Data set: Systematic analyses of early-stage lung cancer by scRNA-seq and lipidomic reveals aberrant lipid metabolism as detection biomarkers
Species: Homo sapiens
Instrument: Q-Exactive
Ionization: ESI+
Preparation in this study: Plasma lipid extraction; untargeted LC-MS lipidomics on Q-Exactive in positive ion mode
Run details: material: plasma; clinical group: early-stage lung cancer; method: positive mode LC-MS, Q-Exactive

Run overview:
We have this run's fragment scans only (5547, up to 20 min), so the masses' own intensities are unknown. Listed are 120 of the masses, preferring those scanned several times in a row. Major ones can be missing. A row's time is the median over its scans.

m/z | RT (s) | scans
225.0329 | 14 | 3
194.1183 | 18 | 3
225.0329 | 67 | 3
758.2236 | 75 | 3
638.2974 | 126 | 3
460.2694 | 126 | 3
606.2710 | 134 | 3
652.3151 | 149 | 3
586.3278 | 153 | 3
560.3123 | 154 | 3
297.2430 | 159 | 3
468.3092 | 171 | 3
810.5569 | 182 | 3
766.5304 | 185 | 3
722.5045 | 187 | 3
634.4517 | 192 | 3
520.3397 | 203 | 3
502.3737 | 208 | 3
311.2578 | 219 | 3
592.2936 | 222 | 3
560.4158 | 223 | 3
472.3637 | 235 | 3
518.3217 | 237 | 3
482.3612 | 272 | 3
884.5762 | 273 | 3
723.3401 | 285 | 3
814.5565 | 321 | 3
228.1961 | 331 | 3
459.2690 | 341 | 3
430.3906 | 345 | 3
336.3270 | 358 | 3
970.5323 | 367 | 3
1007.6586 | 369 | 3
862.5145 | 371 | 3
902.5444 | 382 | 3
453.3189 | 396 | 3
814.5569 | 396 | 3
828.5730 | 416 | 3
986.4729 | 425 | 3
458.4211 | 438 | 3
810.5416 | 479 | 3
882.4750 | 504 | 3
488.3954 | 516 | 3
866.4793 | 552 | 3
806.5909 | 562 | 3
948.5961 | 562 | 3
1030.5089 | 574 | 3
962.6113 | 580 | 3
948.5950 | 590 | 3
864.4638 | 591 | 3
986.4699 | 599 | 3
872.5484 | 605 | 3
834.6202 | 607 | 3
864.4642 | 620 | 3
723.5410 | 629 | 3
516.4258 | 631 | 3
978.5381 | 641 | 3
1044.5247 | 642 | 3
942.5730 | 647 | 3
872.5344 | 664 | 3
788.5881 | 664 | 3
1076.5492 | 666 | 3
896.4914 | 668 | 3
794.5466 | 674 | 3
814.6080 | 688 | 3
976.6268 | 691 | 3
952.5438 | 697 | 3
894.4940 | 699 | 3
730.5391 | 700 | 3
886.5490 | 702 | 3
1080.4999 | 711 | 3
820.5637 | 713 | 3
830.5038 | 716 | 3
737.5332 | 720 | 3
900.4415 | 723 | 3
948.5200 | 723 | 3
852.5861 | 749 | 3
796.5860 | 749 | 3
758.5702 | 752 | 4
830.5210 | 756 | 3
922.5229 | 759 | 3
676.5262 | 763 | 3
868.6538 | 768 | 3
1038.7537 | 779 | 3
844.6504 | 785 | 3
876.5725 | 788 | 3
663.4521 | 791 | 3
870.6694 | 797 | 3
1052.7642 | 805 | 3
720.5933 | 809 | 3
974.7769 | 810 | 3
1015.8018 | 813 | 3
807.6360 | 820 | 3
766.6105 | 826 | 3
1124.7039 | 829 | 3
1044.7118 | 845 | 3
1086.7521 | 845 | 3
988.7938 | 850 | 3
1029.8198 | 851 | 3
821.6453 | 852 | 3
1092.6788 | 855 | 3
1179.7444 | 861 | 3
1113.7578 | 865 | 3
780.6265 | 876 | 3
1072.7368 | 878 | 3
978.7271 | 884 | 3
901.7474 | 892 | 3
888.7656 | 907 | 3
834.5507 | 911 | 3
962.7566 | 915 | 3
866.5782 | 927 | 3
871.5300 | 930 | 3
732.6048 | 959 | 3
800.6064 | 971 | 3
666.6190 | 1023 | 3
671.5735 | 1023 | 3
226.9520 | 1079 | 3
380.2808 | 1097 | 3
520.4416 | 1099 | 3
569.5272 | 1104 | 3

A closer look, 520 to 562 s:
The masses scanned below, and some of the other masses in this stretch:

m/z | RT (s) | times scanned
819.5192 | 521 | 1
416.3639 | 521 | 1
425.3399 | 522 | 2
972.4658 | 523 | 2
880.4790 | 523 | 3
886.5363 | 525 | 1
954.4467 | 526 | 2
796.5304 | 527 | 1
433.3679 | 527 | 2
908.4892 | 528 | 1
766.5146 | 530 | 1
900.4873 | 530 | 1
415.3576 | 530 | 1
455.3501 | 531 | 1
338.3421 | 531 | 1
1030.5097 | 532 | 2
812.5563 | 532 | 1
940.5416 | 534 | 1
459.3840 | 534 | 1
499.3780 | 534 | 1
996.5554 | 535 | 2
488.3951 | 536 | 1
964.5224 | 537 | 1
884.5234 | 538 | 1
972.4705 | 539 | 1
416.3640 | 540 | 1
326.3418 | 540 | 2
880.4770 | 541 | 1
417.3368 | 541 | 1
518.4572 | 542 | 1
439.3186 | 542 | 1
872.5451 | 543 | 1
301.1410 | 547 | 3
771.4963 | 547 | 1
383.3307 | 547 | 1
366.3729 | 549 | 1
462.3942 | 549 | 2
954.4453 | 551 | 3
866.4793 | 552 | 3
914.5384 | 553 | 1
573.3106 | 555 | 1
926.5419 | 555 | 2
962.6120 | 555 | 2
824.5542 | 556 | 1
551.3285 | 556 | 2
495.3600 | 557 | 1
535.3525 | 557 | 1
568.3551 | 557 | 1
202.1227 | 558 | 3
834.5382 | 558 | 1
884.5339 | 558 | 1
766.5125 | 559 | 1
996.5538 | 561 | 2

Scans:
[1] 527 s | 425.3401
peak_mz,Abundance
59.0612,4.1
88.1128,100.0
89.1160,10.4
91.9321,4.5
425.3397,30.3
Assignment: Small ions: 88.1128 C5H14N+. Formula candidates: C24H45N2O4+ 0.10.

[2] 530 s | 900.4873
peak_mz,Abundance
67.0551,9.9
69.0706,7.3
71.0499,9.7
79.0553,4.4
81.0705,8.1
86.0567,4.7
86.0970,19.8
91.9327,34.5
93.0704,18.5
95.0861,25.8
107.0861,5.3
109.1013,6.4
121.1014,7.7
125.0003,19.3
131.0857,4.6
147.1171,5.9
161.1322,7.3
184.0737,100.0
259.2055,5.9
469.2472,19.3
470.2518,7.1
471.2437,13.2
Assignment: Small ions: 147.1171 C11H15+, 121.1014 C9H13+, 109.1013 C8H13+, 107.0861 C8H11+, 95.0861 C7H11+, 93.0704 C7H9+, 86.0970 C5H12N+, 81.0705 C6H9+, 69.0706 C5H9+, 67.0551 C5H7+.

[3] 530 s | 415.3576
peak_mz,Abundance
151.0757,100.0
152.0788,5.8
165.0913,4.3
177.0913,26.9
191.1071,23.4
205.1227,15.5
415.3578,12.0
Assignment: Tentative composition C28H47O2+. Confidence 0.87.
Candidates for C28H46O2 [M+H]+, with the chance of each:
- CC(C)=CCCC(C)CCCC(C)CCCC1(C)CCc2cc(O)c(C)c(C)c2O1 0.28
- CC(C)=CCCC(C)CCCC(C)CCCC1(C)CCc2c(C)c(O)cc(C)c2O1 0.13
- other 0.59
Assigned peaks:
- 151.0757 C9H11O2+
- 165.0913 C10H13O2+
- 177.0913 C11H13O2+
- 191.1071 C12H15O2+
- 205.1227 C13H17O2+
- 415.3578 C28H47O2+ precursor

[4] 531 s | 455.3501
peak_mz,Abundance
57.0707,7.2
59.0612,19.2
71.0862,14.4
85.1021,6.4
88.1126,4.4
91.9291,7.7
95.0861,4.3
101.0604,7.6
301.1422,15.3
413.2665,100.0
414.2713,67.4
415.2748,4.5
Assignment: Small ions: 85.1021 C6H13+, 71.0862 C5H11+, 59.0612 C2H7N2+, 57.0707 C4H9+.

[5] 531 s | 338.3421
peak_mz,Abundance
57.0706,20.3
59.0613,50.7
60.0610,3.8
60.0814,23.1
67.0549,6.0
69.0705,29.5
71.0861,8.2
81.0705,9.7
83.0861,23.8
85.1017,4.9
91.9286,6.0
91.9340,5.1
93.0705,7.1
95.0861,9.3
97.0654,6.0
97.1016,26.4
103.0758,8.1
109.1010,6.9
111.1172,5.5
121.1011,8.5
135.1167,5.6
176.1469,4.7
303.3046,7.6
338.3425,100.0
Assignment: Ion C22H44NO+, likely [M+H]+ of C22H43NO; structure open. Confidence 0.80.
Assigned peaks:
- 57.0706 C4H9+
- 60.0814 C3H10N+
- 67.0549 C5H7+
- 69.0705 C5H9+
- 71.0861 C5H11+
- 81.0705 C6H9+
- 83.0861 C6H11+
- 85.1017 C6H13+
- 93.0705 C7H9+
- 95.0861 C7H11+
- 97.0654 C6H9O+
- 97.1016 C7H13+
- 109.1010 C8H13+
- 111.1172 C8H15+
- 121.1011 C9H13+
- 135.1167 C10H15+
- 303.3046 C22H39+ (H2O + NH3 lost)
- 338.3425 C22H44NO+ precursor

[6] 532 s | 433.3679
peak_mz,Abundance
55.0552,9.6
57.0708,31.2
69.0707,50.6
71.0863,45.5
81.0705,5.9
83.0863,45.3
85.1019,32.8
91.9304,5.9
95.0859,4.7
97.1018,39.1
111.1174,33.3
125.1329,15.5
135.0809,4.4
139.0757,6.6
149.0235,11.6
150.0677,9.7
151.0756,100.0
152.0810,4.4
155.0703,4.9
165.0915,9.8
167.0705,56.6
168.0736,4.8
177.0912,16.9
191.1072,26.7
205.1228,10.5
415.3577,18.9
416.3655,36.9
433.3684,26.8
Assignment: Ion formula C28H49O3+; adduct and structure open. Confidence 0.97. Class: Prenol lipids. A better scan would help confirm this.
Candidates for C28H48O3 [M+H]+, with the chance of each:
- beta-Tocopheryl quinone, CC1=CC(=O)C(C)=C(CCC(C)(O)CCCC(C)CCCC(C)CCCC(C)C)C1=O 0.10
- CC1=C(C)C2(O)OC(C)(CCCC(C)CCCC(C)CCCC(C)C)CCC2=CC1=O 0.10
- gamma-tocopherylquinone, CC1=C(C)C(=O)C(CCC(C)(O)CCCC(C)CCCC(C)CCCC(C)C)=CC1=O 0.05
- other 0.75
Assigned peaks:
- 55.0552 C4H7+
- 57.0708 C4H9+
- 69.0707 C5H9+
- 71.0863 C5H11+
- 81.0705 C6H9+
- 83.0863 C6H11+
- 85.1019 C6H13+
- 95.0859 C7H11+
- 97.1018 C7H13+
- 111.1174 C8H15+
- 125.1329 C9H17+
- 135.0809 C9H11O+
- 139.0757 C8H11O2+
- 151.0756 C9H11O2+
- 155.0703 C8H11O3+
- 165.0915 C10H13O2+
- 167.0705 C9H11O3+
- 177.0912 C11H13O2+
- 191.1072 C12H15O2+
- 205.1228 C13H17O2+
- 415.3577 C28H47O2+ (H2O lost)
- 433.3684 C28H49O3+ precursor

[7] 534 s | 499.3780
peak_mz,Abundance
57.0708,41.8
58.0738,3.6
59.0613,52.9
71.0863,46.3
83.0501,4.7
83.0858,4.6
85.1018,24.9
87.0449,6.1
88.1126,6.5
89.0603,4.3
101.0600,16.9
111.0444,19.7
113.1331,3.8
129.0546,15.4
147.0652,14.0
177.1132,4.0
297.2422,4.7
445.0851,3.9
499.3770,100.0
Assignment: Small ions: 113.1331 C8H17+, 89.0603 C4H9O2+, 88.1126 C5H14N+, 87.0449 C4H7O2+, 85.1018 C6H13+, 83.0858 C6H11+, 71.0863 C5H11+, 59.0613 C2H7N2+, 57.0708 C4H9+.

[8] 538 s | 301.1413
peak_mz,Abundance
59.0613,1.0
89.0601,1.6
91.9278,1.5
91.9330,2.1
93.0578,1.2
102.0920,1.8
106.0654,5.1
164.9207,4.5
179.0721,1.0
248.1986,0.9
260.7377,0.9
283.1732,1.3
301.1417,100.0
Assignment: Small ions: 106.0654 C7H8N+, 89.0601 C4H9O2+, 59.0613 C2H7N2+.

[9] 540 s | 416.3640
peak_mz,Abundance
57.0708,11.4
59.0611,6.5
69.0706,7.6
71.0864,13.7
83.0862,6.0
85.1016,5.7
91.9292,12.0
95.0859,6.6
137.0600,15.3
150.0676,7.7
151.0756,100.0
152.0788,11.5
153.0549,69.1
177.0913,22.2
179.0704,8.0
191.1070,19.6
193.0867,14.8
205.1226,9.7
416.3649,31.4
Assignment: Small ions: 95.0859 C7H11+, 85.1016 C6H13+, 83.0862 C6H11+, 71.0864 C5H11+, 69.0706 C5H9+, 59.0611 C2H7N2+, 57.0708 C4H9+.

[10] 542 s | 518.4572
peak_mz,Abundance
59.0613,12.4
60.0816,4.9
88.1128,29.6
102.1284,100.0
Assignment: Small ions: 102.1284 C6H16N+, 88.1128 C5H14N+, 59.0613 C2H7N2+.

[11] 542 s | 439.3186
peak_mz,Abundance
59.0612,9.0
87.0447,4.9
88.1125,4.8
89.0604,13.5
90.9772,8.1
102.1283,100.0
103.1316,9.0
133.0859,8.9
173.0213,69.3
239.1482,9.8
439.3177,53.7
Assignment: Ion formula C27H44NaO3+; adduct and structure open. This ion alone may not settle the call.

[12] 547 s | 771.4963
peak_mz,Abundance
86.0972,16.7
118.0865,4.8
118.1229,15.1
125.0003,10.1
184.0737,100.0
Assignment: Small ions: 118.1229 C6H16NO+, 86.0972 C5H12N+.

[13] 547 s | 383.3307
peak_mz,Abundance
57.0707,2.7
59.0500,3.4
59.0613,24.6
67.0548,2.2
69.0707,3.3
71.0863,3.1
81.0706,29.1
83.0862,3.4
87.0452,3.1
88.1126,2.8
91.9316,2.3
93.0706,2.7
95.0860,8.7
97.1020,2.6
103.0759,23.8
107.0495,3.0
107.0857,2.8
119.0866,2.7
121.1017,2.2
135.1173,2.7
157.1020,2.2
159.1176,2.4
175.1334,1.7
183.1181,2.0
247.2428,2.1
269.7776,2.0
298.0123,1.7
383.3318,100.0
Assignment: [M+H]+ of C27H42O; a weak lead is 3,5-cholestadien-7-one, CC(C)CCCC(C)C1CCC2C3C(=O)C=C4C=CCCC4(C)C3CCC12C or something close to it. Confidence 0.51. Class: Steroids and steroid derivatives. A better scan would help confirm this.
Candidates for C27H42O [M+H]+, with the chance of each:
- 3,5-cholestadien-7-one, CC(C)CCCC(C)C1CCC2C3C(=O)C=C4C=CCCC4(C)C3CCC12C 0.37
- CC(C)CCCC(C)C1CCC2C3=CC=C4CC(=O)CCC4(C)C3CCC21C 0.18
- CC(C)CCCC(C)C1CCC2C3=CC(=O)C4CC=CCC4(C)C3CCC21C 0.06
- other 0.39
Assigned peaks:
- 57.0707 C4H9+
- 59.0500 C3H7O+
- 67.0548 C5H7+
- 69.0707 C5H9+
- 71.0863 C5H11+
- 81.0706 C6H9+
- 83.0862 C6H11+
- 93.0706 C7H9+
- 95.0860 C7H11+
- 97.1020 C7H13+
- 107.0495 C7H7O+
- 107.0857 C8H11+
- 119.0866 C9H11+
- 121.1017 C9H13+
- 135.1173 C10H15+
- 157.1020 C12H13+
- 159.1176 C12H15+
- 183.1181 C14H15+
- 247.2428 C18H31+
- 383.3318 C27H43O+ precursor

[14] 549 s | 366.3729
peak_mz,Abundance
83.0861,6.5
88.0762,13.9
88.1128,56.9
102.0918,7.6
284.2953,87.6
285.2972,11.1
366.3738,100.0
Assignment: Ion C24H48NO+, likely [M+H]+ of C24H47NO; structure open. Confidence 0.75.
Assigned peaks:
- 83.0861 C6H11+
- 88.0762 C4H10NO+
- 88.1128 C5H14N+
- 102.0918 C5H12NO+
- 284.2953 C18H38NO+ (C6H10 lost)
- 366.3738 C24H48NO+ precursor

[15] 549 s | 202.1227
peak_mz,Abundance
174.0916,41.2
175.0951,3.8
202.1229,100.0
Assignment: Tentatively 6-ethoxy-2,4-dimethylquinoline, CCOc1ccc2nc(C)cc(C)c2c1 (C13H15NO, [M+H]+). Confidence 0.67. Class: Quinolines and derivatives.
Candidates for C13H15NO [M+H]+, with the chance of each:
- 6-ethoxy-2,4-dimethylquinoline, CCOc1ccc2nc(C)cc(C)c2c1 0.67
- other 0.33
Assigned peaks:
- 174.0916 C11H12NO+ (C2H4 lost)
- 202.1229 C13H16NO+ precursor

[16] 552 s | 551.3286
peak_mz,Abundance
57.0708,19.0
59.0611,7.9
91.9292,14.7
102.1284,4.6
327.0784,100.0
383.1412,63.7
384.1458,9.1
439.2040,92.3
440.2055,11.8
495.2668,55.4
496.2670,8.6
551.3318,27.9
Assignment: Tentatively bis(2,4-ditert-butylphenyl) phenyl phosphate, CC(C)(C)c1ccc(OP(=O)(Oc2ccccc2)Oc2ccc(C(C)(C)C)cc2C(C)(C)C)c(C(C)(C)C)c1 (C34H47O4P, [M+H]+). Confidence 0.68. Class: Organic phosphoric acids and derivatives.
Candidates for C34H47O4P [M+H]+, with the chance of each:
- bis(2,4-ditert-butylphenyl) phenyl phosphate, CC(C)(C)c1ccc(OP(=O)(Oc2ccccc2)Oc2ccc(C(C)(C)C)cc2C(C)(C)C)c(C(C)(C)C)c1 0.68
- other 0.32
Assigned peaks:
- 57.0708 C4H9+
- 327.0784 C18H16O4P+
- 383.1412 C22H24O4P+
- 439.2040 C26H32O4P+
- 495.2668 C30H40O4P+ (C4H8 lost)
- 551.3318 C34H48O4P+ precursor

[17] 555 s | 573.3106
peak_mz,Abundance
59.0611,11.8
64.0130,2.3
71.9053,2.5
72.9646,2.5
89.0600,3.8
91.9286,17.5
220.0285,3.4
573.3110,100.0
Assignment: Appears at about the same time as scan 16, and together they fit one molecule, C34H47O4P, as [M+H]+ there and [M+Na]+ here. So this ion is probably C34H47NaO4P+.

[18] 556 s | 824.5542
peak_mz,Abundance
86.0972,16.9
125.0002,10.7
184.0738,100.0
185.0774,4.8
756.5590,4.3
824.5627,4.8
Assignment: A weak lead: PC 36:2, C44H84NO8P, [M+K]+. This ion alone may not settle the call. Confidence 0.67.
Assigned peaks:
- 86.0972 C5H12N+
- 824.5627 C44H84KNO8P+ precursor

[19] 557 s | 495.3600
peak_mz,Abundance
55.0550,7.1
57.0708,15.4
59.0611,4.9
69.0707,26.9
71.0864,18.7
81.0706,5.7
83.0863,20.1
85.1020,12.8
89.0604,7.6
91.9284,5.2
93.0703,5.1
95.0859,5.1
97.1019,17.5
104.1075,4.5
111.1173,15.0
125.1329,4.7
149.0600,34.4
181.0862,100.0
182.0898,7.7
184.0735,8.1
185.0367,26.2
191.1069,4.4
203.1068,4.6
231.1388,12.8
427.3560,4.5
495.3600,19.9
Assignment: Tentative composition C30H52ClO3+. Confidence 0.52.
Assigned peaks:
- 55.0550 C4H7+
- 57.0708 C4H9+
- 69.0707 C5H9+
- 71.0864 C5H11+
- 81.0706 C6H9+
- 83.0863 C6H11+
- 85.1020 C6H13+
- 93.0703 C7H9+
- 95.0859 C7H11+
- 97.1019 C7H13+
- 111.1173 C8H15+
- 125.1329 C9H17+
- 149.0600 C9H9O2+
- 181.0862 C10H13O3+
- 185.0367 C9H10ClO2+
- 191.1069 C12H15O2+
- 203.1068 C13H15O2+
- 231.1388 C15H19O2+
- 427.3560 C29H47O2+
- 495.3600 C30H52ClO3+ precursor

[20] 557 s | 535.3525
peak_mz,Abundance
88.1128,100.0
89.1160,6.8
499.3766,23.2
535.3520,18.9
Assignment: Losses from the precursor: HCl to 499.3766. Small ions: 88.1128 C5H14N+.

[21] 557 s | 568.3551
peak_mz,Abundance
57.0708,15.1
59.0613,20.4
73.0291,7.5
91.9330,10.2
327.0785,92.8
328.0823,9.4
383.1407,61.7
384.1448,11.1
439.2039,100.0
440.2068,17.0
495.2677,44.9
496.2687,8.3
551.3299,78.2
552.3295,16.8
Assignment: Comes out with scan 16, and together they fit one molecule, C34H47O4P, as [M+H]+ there and [M+NH4]+ here. So this ion is probably C34H51NO4P+.
Candidates for C34H47O4P [M+NH4]+, with the chance of each:
- bis(2,4-ditert-butylphenyl) phenyl phosphate, CC(C)(C)c1ccc(OP(=O)(Oc2ccccc2)Oc2ccc(C(C)(C)C)cc2C(C)(C)C)c(C(C)(C)C)c1 0.44
- CC(C)(C)c1ccc(OP(=O)(Oc2ccc(C(C)(C)C)cc2)Oc2ccc(C(C)(C)C)cc2C(C)(C)C)cc1 (in silico) 0.04
- other 0.52
Assigned peaks:
- 57.0708 C4H9+
- 327.0785 C18H16O4P+
- 383.1407 C22H24O4P+
- 439.2039 C26H32O4P+
- 495.2677 C30H40O4P+ (C4H11N lost)
- 551.3299 C34H48O4P+ (NH3 lost)
- 552.3295 C33H47NO4P+ (CH4 lost)

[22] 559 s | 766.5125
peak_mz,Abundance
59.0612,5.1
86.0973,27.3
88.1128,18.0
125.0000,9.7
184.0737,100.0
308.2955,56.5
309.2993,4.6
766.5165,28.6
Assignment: Small ions: 88.1128 C5H14N+, 86.0973 C5H12N+, 59.0612 C2H7N2+.

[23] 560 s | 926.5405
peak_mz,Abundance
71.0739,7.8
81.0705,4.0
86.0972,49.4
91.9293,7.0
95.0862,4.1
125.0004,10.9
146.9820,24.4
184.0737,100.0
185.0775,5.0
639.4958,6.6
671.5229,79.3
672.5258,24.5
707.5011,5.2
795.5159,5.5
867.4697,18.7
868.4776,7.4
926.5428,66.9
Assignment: Losses from the precursor: C3H9N to 867.4697. Small ions: 86.0972 C5H12N+.

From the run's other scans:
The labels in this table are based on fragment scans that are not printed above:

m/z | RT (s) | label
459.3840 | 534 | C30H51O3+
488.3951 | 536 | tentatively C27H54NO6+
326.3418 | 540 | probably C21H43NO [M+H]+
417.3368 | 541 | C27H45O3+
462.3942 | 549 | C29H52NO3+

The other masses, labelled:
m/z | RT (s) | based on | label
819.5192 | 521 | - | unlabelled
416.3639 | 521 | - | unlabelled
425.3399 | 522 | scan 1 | unlabelled
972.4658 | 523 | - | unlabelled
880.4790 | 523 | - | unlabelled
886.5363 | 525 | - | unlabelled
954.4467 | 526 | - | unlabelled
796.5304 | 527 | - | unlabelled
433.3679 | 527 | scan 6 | probably C28H49O3+
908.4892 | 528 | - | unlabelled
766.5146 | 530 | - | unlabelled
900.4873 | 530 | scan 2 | unlabelled
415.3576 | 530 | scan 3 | tentatively C28H47O2+
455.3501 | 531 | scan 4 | unlabelled
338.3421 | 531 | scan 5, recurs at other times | probably C22H43NO [M+H]+ (perhaps background, or a peak's tail)
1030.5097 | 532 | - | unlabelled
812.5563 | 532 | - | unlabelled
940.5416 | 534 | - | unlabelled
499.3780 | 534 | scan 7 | unlabelled
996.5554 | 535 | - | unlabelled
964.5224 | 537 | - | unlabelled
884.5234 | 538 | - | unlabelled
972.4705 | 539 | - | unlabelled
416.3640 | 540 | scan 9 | unlabelled
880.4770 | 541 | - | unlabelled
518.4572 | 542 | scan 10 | unlabelled
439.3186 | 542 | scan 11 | probably C27H44NaO3+
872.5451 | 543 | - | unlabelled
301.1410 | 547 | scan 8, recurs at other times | unlabelled (perhaps background, or a peak's tail)
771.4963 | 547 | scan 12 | unlabelled
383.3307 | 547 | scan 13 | tentatively 3,5-cholestadien-7-one or an isomer, C27H42O [M+H]+
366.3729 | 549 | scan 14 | probably C24H47NO [M+H]+
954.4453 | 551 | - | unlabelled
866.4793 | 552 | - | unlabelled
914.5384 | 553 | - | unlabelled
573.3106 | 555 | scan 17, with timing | probably [M+Na]+ of the molecule that gives 551.3285 (tentatively bis(2,4-ditert-butylphenyl) phenyl phosphate), usually a lab contaminant
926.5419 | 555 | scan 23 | unlabelled
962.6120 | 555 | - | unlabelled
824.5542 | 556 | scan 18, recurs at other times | tentatively PC 36:2, C44H84NO8P [M+K]+ (perhaps background, or a peak's tail)
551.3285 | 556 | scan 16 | tentatively bis(2,4-ditert-butylphenyl) phenyl phosphate, C34H47O4P [M+H]+, usually a lab contaminant
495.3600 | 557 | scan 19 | tentatively C30H52ClO3+
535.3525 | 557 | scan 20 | unlabelled
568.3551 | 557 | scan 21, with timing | probably [M+NH4]+ of the molecule that gives 551.3285 (tentatively bis(2,4-ditert-butylphenyl) phenyl phosphate), usually a lab contaminant
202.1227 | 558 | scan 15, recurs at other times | tentatively 6-ethoxy-2,4-dimethylquinoline, C13H15NO [M+H]+ (perhaps background, or a peak's tail)
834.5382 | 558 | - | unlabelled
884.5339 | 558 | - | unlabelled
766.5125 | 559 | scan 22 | unlabelled
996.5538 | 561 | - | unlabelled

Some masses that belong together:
- At 556 s, 3 masses probably come from one molecule, tentatively bis(2,4-ditert-butylphenyl) phenyl phosphate (C34H47O4P), usually a lab contaminant: 551.3285 [M+H]+, 573.3106 [M+Na]+ and 568.3551 [M+NH4]+.